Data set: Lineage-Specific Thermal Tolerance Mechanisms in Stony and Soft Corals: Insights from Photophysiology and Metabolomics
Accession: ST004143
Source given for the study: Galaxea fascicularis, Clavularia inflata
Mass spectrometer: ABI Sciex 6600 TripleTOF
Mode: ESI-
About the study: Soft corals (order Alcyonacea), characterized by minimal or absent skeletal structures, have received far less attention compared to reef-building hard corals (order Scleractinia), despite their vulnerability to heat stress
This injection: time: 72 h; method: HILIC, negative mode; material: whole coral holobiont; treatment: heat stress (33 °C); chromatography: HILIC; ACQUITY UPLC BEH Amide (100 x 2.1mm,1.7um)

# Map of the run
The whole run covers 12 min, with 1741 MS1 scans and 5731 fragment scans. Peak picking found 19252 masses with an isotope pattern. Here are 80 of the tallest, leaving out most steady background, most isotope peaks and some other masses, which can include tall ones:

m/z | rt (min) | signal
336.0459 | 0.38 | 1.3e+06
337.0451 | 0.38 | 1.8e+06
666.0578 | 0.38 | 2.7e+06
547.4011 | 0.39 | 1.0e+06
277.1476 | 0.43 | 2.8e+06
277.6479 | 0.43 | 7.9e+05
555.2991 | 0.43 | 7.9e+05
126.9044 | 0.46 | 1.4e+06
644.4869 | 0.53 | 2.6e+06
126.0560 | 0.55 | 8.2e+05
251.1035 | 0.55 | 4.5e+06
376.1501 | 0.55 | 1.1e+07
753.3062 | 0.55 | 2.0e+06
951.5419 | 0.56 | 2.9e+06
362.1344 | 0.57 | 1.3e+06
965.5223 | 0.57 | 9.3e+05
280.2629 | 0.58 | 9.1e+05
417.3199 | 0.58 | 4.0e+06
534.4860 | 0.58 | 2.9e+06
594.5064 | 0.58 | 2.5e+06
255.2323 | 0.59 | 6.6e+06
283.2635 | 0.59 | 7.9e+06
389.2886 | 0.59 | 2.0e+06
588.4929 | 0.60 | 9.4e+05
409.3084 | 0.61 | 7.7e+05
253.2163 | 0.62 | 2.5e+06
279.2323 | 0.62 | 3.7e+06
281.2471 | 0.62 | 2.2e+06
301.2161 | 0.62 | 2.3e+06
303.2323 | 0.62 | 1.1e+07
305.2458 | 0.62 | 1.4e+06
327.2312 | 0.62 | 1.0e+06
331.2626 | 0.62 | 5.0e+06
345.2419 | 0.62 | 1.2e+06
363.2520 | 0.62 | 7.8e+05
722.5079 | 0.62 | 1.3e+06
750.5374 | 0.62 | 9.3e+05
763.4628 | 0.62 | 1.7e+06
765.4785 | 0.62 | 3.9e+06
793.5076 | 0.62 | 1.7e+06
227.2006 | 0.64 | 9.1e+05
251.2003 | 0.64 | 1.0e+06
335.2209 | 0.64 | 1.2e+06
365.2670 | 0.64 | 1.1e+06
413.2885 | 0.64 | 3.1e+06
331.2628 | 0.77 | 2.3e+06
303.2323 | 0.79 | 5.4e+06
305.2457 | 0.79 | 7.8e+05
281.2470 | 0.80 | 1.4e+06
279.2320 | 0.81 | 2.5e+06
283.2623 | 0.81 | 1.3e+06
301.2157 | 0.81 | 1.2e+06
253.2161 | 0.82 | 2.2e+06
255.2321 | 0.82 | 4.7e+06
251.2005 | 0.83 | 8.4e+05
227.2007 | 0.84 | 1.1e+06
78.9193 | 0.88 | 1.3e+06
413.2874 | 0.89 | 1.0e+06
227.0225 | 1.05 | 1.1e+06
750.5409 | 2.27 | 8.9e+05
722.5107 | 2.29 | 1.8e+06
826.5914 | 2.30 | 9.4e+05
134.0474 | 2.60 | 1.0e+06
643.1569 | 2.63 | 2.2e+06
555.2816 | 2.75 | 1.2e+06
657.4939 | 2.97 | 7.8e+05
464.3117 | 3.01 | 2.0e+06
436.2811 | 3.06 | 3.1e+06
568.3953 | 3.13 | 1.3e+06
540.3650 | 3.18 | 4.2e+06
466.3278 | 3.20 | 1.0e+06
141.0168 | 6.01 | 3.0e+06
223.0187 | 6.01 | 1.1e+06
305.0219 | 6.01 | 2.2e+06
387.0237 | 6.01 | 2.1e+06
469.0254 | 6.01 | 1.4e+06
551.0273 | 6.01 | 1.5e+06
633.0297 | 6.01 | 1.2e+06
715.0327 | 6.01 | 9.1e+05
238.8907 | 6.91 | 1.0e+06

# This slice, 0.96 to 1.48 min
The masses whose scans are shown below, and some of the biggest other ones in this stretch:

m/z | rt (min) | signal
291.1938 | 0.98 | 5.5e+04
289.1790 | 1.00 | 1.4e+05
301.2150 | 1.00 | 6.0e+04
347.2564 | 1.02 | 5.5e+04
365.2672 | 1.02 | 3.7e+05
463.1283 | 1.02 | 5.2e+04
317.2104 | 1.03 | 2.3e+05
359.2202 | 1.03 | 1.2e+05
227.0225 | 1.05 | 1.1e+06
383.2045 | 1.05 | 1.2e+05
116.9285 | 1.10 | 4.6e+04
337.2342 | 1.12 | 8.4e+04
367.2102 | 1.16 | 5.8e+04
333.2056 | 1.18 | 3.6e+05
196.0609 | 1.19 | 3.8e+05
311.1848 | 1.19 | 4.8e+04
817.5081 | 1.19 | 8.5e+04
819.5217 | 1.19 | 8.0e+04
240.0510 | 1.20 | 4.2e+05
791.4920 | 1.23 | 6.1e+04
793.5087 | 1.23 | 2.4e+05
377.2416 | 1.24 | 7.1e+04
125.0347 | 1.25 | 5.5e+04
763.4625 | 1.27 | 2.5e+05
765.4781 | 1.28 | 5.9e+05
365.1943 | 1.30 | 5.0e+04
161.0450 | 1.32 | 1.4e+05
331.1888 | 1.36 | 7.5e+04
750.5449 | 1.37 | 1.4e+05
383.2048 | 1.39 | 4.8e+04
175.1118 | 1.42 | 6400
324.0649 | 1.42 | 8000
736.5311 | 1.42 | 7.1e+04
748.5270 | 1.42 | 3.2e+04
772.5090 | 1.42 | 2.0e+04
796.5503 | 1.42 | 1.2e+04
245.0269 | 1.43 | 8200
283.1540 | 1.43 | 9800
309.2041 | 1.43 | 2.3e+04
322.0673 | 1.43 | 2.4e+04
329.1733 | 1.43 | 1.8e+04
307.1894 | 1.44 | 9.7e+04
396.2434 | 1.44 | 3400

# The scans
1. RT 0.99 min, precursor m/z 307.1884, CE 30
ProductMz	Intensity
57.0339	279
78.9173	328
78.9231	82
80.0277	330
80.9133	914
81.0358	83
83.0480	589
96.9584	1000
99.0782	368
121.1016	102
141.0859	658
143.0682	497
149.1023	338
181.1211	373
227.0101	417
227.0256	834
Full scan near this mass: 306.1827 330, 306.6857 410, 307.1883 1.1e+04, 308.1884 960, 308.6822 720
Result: Tentative composition C18H27O4-. A better scan would help confirm this. Some main peaks are unassigned, so the spectrum may be mixed.

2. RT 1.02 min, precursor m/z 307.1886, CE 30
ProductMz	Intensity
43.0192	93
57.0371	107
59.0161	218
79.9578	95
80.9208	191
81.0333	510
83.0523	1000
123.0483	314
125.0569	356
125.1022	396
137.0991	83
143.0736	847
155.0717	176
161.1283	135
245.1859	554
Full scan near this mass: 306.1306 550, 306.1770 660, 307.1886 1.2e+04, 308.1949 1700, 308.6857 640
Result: Tentative composition C18H27O4-. A better scan would help confirm this. Some main peaks are unassigned, so the spectrum may be mixed.

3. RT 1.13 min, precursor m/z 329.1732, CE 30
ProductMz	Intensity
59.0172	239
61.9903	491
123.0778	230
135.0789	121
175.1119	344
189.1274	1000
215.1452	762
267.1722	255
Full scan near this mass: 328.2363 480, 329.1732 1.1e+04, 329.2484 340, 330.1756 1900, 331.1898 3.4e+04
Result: Tentative composition C20H25O4-. Another ion of the same compound would help confirm this.
Annotated peaks:
  m/z 215.1452 C15H19O-
  m/z 189.1274 C13H17O-
  m/z 175.1119 C12H15O-

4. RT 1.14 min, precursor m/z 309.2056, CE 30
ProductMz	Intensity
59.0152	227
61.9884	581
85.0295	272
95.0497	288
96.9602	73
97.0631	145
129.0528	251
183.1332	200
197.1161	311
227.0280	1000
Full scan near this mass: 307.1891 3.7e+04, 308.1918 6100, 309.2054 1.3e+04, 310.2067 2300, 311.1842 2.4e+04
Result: Tentative composition C18H29O4-. A better scan would help confirm this. Some main peaks are unassigned, so the spectrum may be mixed.

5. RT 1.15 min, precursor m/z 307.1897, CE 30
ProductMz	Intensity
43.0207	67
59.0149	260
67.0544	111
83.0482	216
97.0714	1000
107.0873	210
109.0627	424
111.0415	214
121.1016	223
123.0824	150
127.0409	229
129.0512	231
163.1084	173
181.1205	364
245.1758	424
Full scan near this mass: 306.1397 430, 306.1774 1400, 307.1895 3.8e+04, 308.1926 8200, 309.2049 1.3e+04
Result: Tentative composition C18H27O4-. A better scan would help confirm this.

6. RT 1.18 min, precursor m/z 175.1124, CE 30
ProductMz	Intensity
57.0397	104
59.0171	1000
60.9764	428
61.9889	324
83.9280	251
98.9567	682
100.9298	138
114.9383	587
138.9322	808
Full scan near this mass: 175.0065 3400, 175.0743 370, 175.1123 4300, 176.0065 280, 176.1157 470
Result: Comes out with scan 3, whose fragments include this mass, so it may be a piece formed before the scan. Without that clue: Tentative composition C12H15O-. Another ion of the same compound would help confirm this. Some main peaks are unassigned, so the spectrum may be mixed.

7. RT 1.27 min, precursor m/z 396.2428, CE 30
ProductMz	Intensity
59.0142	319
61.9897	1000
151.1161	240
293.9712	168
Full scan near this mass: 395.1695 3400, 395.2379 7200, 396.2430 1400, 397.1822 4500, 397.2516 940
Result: Tentative composition C22H35O6-. What was isolated is the M+1 isotope of that ion. The spectrum may be mixed.

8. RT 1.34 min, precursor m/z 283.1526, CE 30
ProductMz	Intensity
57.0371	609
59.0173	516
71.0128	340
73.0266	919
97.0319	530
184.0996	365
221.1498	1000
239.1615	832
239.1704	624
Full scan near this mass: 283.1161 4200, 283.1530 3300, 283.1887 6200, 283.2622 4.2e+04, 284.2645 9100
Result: Tentative composition C15H23O5-. The spectrum may be mixed.

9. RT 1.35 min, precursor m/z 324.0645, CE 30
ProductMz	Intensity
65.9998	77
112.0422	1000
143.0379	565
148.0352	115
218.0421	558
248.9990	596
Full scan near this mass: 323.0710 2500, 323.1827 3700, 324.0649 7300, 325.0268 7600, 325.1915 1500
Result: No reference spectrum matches. Ranked ion formulas (unconfirmed): C15H12F2NO5- 0.62.

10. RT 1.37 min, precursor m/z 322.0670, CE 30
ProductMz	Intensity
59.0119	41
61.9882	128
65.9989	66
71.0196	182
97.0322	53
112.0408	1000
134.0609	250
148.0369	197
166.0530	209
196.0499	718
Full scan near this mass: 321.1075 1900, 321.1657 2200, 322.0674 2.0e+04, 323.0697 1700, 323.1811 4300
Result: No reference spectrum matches. Ranked ion formulas (unconfirmed): C13H12N3O7- 0.65. Assuming C13H12N3O7-: assigned ions: 196.0499 C11H6N3O-, 148.0369 C3H6N3O4-, 134.0609 C8H8NO-, 112.0408 C5H6NO2-, 65.9989 C3NO-.

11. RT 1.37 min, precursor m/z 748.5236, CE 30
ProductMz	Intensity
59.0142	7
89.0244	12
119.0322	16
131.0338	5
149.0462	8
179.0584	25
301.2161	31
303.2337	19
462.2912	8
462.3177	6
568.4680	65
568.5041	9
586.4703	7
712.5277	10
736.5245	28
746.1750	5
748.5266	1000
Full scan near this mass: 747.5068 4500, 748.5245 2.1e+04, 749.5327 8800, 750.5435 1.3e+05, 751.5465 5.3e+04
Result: Tentative composition C43H75NO7P-. This spectrum alone may not be enough to confirm it.
Annotated peaks:
  m/z 748.5266 C43H75NO7P- (precursor)
  m/z 303.2337 C20H31O2-
  m/z 301.2161 C20H29O2-
  m/z 131.0338 C5H7O4-
  m/z 89.0244 C3H5O3-
  m/z 59.0142 C2H3O2-

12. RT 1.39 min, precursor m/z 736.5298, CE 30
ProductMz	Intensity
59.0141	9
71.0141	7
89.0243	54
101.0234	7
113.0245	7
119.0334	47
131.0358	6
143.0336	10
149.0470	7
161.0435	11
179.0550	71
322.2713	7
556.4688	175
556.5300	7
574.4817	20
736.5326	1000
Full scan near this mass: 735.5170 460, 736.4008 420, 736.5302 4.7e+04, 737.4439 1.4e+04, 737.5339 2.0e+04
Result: Tentative composition C42H74NO9-. Class: Sphingolipids.
Annotated peaks:
  m/z 736.5326 C42H74NO9- (precursor)
  m/z 574.4817 C36H64NO4-
  m/z 556.4688 C36H62NO3-
  m/z 179.0550 C6H11O6-
  m/z 143.0336 C6H7O4-
  m/z 119.0334 C4H7O4-
  m/z 89.0243 C3H5O3-
  m/z 71.0141 C3H3O2-
  m/z 59.0141 C2H3O2-

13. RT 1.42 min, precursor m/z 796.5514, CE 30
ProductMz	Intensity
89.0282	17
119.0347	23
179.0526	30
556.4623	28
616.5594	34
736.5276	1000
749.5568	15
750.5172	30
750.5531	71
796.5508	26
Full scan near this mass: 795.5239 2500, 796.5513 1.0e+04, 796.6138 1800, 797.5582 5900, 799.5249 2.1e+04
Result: Appears at about the same time as scan 12, and together they fit one molecule, C42H75NO9, as [M-H]- there and [M+CH3COO]- here. The ion is then C44H78NO11-.

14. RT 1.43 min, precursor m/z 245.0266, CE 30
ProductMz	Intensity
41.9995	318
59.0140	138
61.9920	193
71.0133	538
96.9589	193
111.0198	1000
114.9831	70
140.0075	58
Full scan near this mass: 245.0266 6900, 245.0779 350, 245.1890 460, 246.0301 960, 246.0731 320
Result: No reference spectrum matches. Formula: undetermined. Low-mass fragments fit 71.0133 C3H3O2-, 59.0140 C2H3O2-.

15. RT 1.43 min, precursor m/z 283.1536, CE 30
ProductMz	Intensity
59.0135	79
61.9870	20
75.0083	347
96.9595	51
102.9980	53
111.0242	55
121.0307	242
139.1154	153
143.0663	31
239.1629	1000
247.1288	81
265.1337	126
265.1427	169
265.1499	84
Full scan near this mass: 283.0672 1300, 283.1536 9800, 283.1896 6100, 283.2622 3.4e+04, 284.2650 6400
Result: Ion formula C15H23O5-; adduct and structure open.
Annotated peaks:
  m/z 265.1427 C15H21O4- loss of H2O
  m/z 239.1629 C14H23O3- loss of CO2
  m/z 121.0307 C7H5O2-
  m/z 75.0083 C2H3O3-
  m/z 59.0135 C2H3O2-

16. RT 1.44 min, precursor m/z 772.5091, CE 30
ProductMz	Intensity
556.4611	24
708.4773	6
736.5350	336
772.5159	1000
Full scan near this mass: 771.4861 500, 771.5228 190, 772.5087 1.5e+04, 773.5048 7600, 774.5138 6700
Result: Comes out with scan 12, and together they fit one molecule, C42H75NO9, as [M-H]- there and [M+Cl]- here. Likely the lipid HexCer 36:4;O3 (C42H75NO9, [M+Cl]-). Another ion of the same compound would help confirm this.
Annotated peaks:
  m/z 772.5159 C42H75ClNO9- (precursor)
  m/z 736.5350 C42H74NO9- loss of HCl

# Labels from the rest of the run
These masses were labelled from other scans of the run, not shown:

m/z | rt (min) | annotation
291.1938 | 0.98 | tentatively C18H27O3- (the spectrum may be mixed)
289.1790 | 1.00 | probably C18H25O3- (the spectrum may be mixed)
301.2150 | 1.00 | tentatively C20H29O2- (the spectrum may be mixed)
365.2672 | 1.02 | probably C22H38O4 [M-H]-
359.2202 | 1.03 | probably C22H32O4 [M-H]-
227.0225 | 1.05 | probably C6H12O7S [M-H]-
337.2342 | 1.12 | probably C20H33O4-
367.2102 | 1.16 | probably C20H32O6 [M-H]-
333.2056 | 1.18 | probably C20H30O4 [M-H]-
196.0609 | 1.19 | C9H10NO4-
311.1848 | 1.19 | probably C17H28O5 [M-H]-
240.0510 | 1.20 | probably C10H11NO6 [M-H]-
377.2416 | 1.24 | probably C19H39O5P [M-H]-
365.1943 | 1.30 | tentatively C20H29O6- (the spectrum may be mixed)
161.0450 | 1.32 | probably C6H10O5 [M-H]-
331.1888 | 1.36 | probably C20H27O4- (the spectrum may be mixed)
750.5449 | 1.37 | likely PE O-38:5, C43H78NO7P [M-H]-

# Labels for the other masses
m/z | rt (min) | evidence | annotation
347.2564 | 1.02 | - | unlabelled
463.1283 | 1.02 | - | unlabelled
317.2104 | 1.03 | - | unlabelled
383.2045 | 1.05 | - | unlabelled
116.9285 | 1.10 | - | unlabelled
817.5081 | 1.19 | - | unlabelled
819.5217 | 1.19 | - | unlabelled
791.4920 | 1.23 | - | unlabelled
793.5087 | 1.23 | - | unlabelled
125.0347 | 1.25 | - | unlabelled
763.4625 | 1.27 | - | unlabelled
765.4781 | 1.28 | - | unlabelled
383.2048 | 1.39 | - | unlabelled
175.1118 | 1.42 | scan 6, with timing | C12H15O-, probably an in-source fragment of the molecule that gives 329.1733 (tentatively C20H25O4-)
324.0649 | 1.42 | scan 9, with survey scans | probably an isotope peak of 322.0673
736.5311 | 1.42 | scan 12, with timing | probably [M-H]- of the molecule that gives 772.5090 (likely HexCer 36:4;O3)
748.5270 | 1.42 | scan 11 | tentatively C43H75NO7P-
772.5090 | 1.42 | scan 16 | likely HexCer 36:4;O3, C42H75NO9 [M+Cl]-
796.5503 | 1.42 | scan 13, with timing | probably [M+CH3COO]- of the molecule that gives 772.5090 (likely HexCer 36:4;O3)
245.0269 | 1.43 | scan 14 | unlabelled
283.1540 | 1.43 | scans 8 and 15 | tentatively C15H23O5- (the spectrum may be mixed)
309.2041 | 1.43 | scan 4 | tentatively C18H29O4- (the spectrum may be mixed)
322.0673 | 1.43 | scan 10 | unlabelled
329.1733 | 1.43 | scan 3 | tentatively C20H25O4-
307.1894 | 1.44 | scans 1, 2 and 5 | tentatively C18H27O4- (the spectrum may be mixed)
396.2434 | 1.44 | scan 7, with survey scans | probably an isotope peak of 395.2397

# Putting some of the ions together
- At 1.42 min, 3 masses probably come from one molecule, likely HexCer 36:4;O3 (C42H75NO9): 772.5090 [M+Cl]-, 736.5311 [M-H]- and 796.5503 [M+CH3COO]-.